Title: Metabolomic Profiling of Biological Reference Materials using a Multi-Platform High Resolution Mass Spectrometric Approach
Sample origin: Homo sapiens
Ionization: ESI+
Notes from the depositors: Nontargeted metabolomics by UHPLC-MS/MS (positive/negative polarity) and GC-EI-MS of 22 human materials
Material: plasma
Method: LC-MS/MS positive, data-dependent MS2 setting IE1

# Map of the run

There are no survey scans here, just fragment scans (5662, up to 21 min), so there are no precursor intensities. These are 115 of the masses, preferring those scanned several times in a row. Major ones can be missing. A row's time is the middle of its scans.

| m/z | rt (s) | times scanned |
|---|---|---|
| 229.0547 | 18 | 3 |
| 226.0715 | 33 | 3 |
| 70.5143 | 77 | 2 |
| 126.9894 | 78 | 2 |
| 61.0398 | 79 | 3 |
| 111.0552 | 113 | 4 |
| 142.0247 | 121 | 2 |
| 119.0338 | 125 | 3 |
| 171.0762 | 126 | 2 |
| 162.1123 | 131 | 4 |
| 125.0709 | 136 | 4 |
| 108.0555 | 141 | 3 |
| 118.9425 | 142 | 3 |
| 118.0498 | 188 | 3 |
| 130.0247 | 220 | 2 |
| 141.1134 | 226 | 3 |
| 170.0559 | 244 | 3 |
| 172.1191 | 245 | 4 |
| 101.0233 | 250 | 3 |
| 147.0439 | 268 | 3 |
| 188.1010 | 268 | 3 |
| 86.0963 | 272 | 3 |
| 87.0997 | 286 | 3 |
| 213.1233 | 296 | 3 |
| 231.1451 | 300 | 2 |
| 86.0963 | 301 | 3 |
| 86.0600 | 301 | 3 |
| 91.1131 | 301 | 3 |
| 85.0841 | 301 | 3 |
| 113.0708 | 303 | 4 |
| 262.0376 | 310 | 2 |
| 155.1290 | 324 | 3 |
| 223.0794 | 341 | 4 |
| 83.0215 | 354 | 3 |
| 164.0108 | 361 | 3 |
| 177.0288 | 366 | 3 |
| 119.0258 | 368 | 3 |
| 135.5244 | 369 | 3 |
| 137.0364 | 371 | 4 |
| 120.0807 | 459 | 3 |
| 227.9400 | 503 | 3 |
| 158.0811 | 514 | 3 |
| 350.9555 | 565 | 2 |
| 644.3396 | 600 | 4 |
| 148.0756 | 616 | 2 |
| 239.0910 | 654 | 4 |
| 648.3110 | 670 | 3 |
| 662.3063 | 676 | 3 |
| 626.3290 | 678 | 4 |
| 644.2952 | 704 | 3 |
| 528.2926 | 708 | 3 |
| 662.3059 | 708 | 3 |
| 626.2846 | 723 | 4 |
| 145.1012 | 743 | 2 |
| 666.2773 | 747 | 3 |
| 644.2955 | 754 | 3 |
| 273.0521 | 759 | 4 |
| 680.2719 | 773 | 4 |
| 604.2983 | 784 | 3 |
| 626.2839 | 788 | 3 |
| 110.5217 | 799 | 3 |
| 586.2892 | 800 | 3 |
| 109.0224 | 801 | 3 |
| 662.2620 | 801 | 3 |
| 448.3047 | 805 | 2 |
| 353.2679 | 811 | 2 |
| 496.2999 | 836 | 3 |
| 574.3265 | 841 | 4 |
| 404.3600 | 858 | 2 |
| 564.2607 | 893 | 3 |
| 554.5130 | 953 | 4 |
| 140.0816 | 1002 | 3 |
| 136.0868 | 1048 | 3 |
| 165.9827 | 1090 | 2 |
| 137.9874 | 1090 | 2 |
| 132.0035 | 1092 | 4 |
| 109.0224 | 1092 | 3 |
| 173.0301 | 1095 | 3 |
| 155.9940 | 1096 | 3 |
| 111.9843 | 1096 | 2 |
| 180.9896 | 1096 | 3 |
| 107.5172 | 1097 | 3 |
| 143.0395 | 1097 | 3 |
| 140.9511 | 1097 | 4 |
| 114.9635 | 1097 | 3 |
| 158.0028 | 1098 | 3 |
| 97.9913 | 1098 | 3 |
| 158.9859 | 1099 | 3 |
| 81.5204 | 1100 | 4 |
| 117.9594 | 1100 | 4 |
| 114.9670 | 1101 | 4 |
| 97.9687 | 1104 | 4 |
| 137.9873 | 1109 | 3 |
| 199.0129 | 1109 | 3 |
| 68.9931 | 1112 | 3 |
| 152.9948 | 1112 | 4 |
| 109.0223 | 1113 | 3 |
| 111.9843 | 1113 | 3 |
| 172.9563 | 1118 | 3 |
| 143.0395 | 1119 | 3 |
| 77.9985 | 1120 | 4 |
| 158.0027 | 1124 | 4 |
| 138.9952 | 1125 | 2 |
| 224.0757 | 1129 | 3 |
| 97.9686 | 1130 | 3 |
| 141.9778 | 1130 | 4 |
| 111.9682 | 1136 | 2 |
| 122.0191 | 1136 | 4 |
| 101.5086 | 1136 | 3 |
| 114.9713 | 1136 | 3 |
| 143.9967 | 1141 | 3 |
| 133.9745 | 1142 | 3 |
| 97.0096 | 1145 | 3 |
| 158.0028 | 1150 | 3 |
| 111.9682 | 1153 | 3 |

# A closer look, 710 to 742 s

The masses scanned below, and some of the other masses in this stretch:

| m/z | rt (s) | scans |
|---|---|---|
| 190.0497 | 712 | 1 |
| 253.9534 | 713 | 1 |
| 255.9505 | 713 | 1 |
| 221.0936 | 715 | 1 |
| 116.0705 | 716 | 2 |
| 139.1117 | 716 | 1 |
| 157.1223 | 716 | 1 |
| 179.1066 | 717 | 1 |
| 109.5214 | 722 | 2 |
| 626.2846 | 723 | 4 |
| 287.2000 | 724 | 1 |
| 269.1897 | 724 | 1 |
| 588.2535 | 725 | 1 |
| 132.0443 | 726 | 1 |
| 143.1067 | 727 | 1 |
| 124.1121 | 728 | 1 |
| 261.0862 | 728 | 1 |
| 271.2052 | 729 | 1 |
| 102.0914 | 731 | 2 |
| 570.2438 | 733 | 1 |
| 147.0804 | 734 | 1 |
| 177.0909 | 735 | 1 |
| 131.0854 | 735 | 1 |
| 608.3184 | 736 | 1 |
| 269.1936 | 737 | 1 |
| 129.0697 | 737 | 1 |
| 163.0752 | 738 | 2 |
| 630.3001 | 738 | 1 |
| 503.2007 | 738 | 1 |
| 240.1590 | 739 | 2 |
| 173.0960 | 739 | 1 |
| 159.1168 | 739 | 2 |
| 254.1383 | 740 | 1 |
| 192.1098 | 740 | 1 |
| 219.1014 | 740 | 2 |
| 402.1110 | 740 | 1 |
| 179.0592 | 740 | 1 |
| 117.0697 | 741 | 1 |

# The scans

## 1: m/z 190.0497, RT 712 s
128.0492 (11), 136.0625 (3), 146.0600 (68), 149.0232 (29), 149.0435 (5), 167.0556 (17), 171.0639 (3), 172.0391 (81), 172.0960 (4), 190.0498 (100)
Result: Composition C10H8NO3+; not identified further.
Fragment ions:
- 128.0492 C9H6N+ (loss of CH2O3)
- 146.0600 C9H8NO+ (loss of CO2)
- 149.0232 C8H5O3+ (loss of C2H3N)
- 172.0391 C10H6NO2+ (loss of H2O)
- 190.0498 C10H8NO3+ (precursor)

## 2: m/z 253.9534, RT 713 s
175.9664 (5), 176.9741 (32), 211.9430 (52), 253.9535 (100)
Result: C8H7Cl3NO2+; most likely C8H6Cl3NO2 as [M+H]+. No structure assigned.
Fragment ions:
- 175.9664 C6H4Cl2NO+ (loss of C2H3ClO)
- 176.9741 C6H5Cl2NO+•
- 211.9430 C6H5Cl3NO+ (loss of C2H2O)
- 253.9535 C8H7Cl3NO2+ (precursor)

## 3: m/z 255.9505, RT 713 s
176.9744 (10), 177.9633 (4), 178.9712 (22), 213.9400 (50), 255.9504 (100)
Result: Reads as inorganic or metal-containing ion.

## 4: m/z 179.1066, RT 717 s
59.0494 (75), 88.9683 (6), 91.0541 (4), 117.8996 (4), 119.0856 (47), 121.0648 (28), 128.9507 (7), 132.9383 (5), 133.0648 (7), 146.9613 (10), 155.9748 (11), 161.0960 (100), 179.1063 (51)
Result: C11H15O2+; most likely C11H14O2 as [M+H]+. No structure assigned.
Fragment ions:
- 59.0494 C3H7O+ (loss of C8H8O)
- 91.0541 C7H7+ (loss of C4H8O2)
- 119.0856 C9H11+ (loss of C2H4O2)
- 121.0648 C8H9O+ (loss of C3H6O)
- 133.0648 C9H9O+ (loss of C2H6O)
- 161.0960 C11H13O+ (loss of H2O)
- 179.1063 C11H15O2+ (precursor)
Ranked candidates for C11H14O2 [M+H]+:
- 1-[4-(2-hydroxypropan-2-yl)phenyl]ethanone, CC(=O)c1ccc(C(C)(C)O)cc1: 0.31
- 1-[3-(2-hydroxypropan-2-yl)phenyl]ethanone, CC(=O)c1cccc(C(C)(C)O)c1: 0.08
- none of these: 0.61

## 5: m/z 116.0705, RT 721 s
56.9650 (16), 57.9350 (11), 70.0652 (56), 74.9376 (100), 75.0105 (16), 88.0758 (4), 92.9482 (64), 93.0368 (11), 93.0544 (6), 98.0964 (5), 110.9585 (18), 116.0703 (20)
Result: Composition C5H10NO2+; not identified further. Some main peaks are unassigned, so the spectrum may be mixed.

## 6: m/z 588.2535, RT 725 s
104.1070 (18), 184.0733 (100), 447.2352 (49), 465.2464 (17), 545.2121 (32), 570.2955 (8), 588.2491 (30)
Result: Ion formula probably C25H44NNaO11P+. This ion alone may not settle the call.
Fragment ions:
- 104.1070 C5H14NO+
- 545.2121 C23H39NaO11P+ (loss of C2H5N)
- 588.2491 C25H44NNaO11P+ (precursor)

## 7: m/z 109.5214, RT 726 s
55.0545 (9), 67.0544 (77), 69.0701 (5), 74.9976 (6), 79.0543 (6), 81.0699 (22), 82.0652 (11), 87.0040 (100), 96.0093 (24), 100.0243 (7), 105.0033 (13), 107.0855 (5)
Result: No confident match or formula.

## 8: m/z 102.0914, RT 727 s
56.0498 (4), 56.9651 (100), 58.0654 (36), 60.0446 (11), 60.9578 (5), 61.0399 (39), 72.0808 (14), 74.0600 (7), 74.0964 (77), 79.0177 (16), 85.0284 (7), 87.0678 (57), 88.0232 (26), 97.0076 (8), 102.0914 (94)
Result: Composition C5H12NO+; not identified further.
Fragment ions:
- 56.0498 C3H6N+ (loss of C2H6O)
- 58.0654 C3H8N+ (loss of C2H4O)
- 60.0446 C2H6NO+ (loss of C3H6)
- 72.0808 C4H10N+ (loss of CH2O)
- 74.0600 C3H8NO+ (loss of C2H4)
- 74.0964 C4H12N+ (loss of CO)
- 102.0914 C5H12NO+ (precursor)

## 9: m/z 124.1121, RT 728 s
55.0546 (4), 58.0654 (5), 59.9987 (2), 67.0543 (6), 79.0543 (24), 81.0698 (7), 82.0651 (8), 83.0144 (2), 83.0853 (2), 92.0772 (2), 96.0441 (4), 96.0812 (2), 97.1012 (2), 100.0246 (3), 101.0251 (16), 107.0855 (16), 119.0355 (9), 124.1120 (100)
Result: Composition C8H14N+; not identified further.
Fragment ions:
- 55.0546 C4H7+ (loss of C4H7N)
- 58.0654 C3H8N+ (loss of C5H6)
- 67.0543 C5H7+ (loss of C3H7N)
- 79.0543 C6H7+ (loss of C2H7N)
- 81.0698 C6H9+ (loss of C2H5N)
- 82.0651 C5H8N+ (loss of C3H6)
- 83.0853 C6H11+ (loss of C2H3N)
- 96.0812 C6H10N+ (loss of C2H4)
- 97.1012 C7H13+ (loss of HCN)
- 107.0855 C8H11+ (loss of NH3)
- 124.1120 C8H14N+ (precursor)

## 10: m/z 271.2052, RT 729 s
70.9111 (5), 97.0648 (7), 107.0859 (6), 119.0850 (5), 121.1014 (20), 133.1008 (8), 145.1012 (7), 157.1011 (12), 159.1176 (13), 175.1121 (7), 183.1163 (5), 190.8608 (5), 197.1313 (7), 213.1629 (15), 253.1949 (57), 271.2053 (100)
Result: Composition C19H27O+; not identified further. Class: Steroids and steroid derivatives.
Fragment ions:
- 97.0648 C6H9O+ (loss of C13H18)
- 107.0859 C8H11+ (loss of C11H16O)
- 119.0850 C9H11+ (loss of C10H16O)
- 121.1014 C9H13+ (loss of C10H14O)
- 133.1008 C10H13+ (loss of C9H14O)
- 145.1012 C11H13+ (loss of C8H14O)
- 157.1011 C12H13+ (loss of C7H14O)
- 159.1176 C12H15+ (loss of C7H12O)
- 175.1121 C12H15O+ (loss of C7H12)
- 183.1163 C14H15+ (loss of C5H12O)
- 213.1629 C16H21+ (loss of C3H6O)
- 253.1949 C19H25+ (loss of H2O)
- 271.2053 C19H27O+ (precursor)

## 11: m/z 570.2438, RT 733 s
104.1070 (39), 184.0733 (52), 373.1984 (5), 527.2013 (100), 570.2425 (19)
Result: Ranked ion formulas (unconfirmed): C25H42NNaO10P+, score 0.22; C29H36N3O9+, score 0.11. Fragments with one fitting formula: 104.1070 C5H14NO+. Often a marker: 104.1070 (choline); isomers are possible.

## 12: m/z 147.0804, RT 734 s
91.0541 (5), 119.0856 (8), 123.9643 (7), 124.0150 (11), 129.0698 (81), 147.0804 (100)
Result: Composition C10H11O+; not identified further.
Fragment ions:
- 91.0541 C7H7+ (loss of C3H4O)
- 119.0856 C9H11+ (loss of CO)
- 129.0698 C10H9+ (loss of H2O)
- 147.0804 C10H11O+ (precursor)
Ranked candidates for C10H10O [M+H]+:
- 2-Tetralone, O=C1CCc2ccccc2C1: 0.15
- none of these: 0.85

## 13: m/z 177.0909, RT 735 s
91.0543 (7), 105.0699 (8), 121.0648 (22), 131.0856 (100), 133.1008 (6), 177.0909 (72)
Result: Composition C11H13O2+; not identified further.
Fragment ions:
- 91.0543 C7H7+ (loss of C4H6O2)
- 105.0699 C8H9+ (loss of C3H4O2)
- 121.0648 C8H9O+ (loss of C3H4O)
- 131.0856 C10H11+ (loss of CH2O2)
- 133.1008 C10H13+ (loss of CO2)
- 177.0909 C11H13O2+ (precursor)

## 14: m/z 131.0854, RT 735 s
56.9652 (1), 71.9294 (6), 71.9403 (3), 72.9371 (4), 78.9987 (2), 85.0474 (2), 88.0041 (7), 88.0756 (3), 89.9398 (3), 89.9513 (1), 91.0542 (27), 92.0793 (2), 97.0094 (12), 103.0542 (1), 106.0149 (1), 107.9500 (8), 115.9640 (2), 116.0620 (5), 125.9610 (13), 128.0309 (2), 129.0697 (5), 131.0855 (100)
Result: Ion formula probably C10H11+.

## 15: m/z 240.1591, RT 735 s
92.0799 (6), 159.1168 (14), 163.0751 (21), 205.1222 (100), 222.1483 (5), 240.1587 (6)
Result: Likely 2-Hydroxyibuprofen, CC(C(=O)O)c1ccc(CC(C)(C)O)cc1 (C13H18O3, [M+NH4]+). Class: Phenylpropanoic acids.
Fragment ions:
- 159.1168 C12H15+
- 163.0751 C10H11O2+
- 205.1222 C13H17O2+ (loss of H2O + NH3)
- 222.1483 C13H20NO2+ (loss of H2O)
- 240.1587 C13H22NO3+ (precursor)
Ranked candidates for C13H18O3 [M+NH4]+:
- 2-Hydroxyibuprofen, CC(C(=O)O)c1ccc(CC(C)(C)O)cc1: 0.79
- none of these: 0.21

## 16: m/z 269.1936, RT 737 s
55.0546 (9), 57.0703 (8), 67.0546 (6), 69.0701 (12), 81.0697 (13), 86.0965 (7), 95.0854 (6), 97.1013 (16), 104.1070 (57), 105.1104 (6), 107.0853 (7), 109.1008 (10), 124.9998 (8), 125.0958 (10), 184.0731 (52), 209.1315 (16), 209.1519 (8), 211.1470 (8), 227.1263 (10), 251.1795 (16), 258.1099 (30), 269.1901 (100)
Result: Fragments with one fitting formula: 125.0958 C8H13O+, 109.1008 C8H13+, 107.0853 C8H11+, 104.1070 C5H14NO+, 97.1013 C7H13+, 95.0854 C7H11+, 86.0965 C5H12N+, 81.0697 C6H9+, 69.0701 C5H9+, 67.0546 C5H7+, 57.0703 C4H9+, 55.0546 C4H7+. Often a marker: 104.1070 (choline); isomers are possible.

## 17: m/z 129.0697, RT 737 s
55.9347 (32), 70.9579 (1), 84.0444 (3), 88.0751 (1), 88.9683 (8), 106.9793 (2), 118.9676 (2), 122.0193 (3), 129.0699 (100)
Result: Composition C10H9+; not identified further. This ion alone may not settle the call.

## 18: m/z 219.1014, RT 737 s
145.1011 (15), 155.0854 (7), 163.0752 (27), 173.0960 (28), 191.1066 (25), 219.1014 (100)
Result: Composition C13H15O3+; not identified further. Class: Phenylpropanoic acids.
Fragment ions:
- 145.1011 C11H13+ (loss of C2H2O3)
- 155.0854 C12H11+ (loss of CH2O2 + H2O)
- 163.0752 C10H11O2+ (loss of C3H4O)
- 173.0960 C12H13O+ (loss of CH2O2)
- 191.1066 C12H15O2+ (loss of CO)
- 219.1014 C13H15O3+ (precursor)

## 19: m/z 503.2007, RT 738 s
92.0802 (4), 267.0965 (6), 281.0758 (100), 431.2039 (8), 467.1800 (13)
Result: Losses from the precursor: 2 H2O to 467.1800.

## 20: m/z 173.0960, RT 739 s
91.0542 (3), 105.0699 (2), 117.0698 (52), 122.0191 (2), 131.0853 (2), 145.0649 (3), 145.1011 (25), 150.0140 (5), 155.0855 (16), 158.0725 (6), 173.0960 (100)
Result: Composition C12H13O+; not identified further. Possibly formed in the source.
Fragment ions:
- 91.0542 C7H7+ (loss of C5H6O)
- 105.0699 C8H9+ (loss of C4H4O)
- 117.0698 C9H9+ (loss of C3H4O)
- 131.0853 C10H11+ (loss of C2H2O)
- 145.0649 C10H9O+ (loss of C2H4)
- 145.1011 C11H13+ (loss of CO)
- 155.0855 C12H11+ (loss of H2O)
- 158.0725 C11H10O+•
- 173.0960 C12H13O+ (precursor)

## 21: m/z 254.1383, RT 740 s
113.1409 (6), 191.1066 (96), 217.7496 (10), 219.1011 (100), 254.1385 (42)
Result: Ion formula probably C13H20NO4+.
Fragment ions:
- 191.1066 C12H15O2+ (loss of CH5NO2)
- 219.1011 C13H15O3+ (loss of H2O + NH3)
- 254.1385 C13H20NO4+ (precursor)

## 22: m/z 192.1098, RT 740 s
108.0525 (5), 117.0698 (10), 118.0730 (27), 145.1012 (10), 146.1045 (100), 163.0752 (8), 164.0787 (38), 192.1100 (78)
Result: Composition C12H15O2+; not identified further. The selected precursor is its M+1 isotope peak.

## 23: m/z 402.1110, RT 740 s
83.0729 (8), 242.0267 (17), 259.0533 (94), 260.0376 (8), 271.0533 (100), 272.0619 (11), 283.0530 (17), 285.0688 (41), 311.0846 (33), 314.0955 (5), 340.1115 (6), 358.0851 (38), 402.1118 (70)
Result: Ion C19H20N3O5S+; neutral C19H19N3O5S, RDBE 12; structure open.
Fragment ions:
- 242.0267 C13H8NO2S+ (loss of C6H12N2O3)
- 259.0533 C13H11N2O2S+ (loss of C6H9NO3)
- 260.0376 C13H10NO3S+ (loss of C6H10N2O2)
- 271.0533 C14H11N2O2S+ (loss of C5H9NO3)
- 272.0619 C14H12N2O2S+•
- 283.0530 C15H11N2O2S+ (loss of C4H9NO3)
- 285.0688 C15H13N2O2S+ (loss of C4H7NO3)
- 311.0846 C17H15N2O2S+ (loss of C2H5NO3)
- 314.0955 C16H16N3O2S+ (loss of C3H4O3)
- 340.1115 C18H18N3O2S+ (loss of CH2O3)
- 358.0851 C17H16N3O4S+ (loss of C2H4O)
- 402.1118 C19H20N3O5S+ (precursor)

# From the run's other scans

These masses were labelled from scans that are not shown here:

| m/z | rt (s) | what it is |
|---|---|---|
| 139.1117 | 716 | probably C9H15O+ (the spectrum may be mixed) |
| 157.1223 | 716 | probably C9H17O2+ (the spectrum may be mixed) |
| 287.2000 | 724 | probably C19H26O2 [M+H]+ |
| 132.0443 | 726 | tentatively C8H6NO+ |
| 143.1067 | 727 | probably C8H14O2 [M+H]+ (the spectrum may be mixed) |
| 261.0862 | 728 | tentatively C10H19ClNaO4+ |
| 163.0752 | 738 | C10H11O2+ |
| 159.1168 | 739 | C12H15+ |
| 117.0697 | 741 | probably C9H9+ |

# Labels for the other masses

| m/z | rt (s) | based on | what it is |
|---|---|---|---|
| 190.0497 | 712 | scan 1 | C10H8NO3+ |
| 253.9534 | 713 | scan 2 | probably C8H6Cl3NO2 [M+H]+ |
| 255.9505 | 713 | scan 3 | probably an inorganic or metal-containing ion |
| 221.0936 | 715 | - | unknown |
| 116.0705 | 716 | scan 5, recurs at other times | probably C5H10NO2+ (the spectrum may be mixed) (perhaps background, or a peak's tail) |
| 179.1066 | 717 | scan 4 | probably C11H14O2 [M+H]+ |
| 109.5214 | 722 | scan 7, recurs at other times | unknown (perhaps background, or a peak's tail) |
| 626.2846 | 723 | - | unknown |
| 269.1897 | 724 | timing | probably [M+H-H2O]+ of the molecule that gives 287.2000 (C19H26O2) |
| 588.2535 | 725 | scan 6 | tentatively C25H44NNaO11P+ |
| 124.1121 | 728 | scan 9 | C8H14N+ |
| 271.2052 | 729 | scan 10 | C19H27O+ |
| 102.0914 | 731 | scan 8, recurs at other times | C5H12NO+ (perhaps background, or a peak's tail) |
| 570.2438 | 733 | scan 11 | unknown |
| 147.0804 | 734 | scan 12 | C10H11O+ |
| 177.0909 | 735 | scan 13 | C11H13O2+ |
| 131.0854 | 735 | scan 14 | tentatively C10H11+ |
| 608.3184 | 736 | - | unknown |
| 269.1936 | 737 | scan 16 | unknown |
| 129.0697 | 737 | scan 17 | probably C10H9+ |
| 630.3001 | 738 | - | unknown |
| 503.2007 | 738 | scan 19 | unknown |
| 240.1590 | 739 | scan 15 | likely 2-Hydroxyibuprofen, C13H18O3 [M+NH4]+ |
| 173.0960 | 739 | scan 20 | C12H13O+ |
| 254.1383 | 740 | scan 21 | tentatively C13H20NO4+ |
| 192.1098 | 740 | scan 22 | perhaps an isotope peak of C12H15O2+ |
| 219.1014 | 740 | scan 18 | C13H15O3+ |
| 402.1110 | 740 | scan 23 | C19H20N3O5S+ |
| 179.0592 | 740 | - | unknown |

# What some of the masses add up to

- At 724 s, 2 masses probably come from one molecule, C19H26O2: 287.2000 [M+H]+ and 269.1897 [M+H-H2O]+.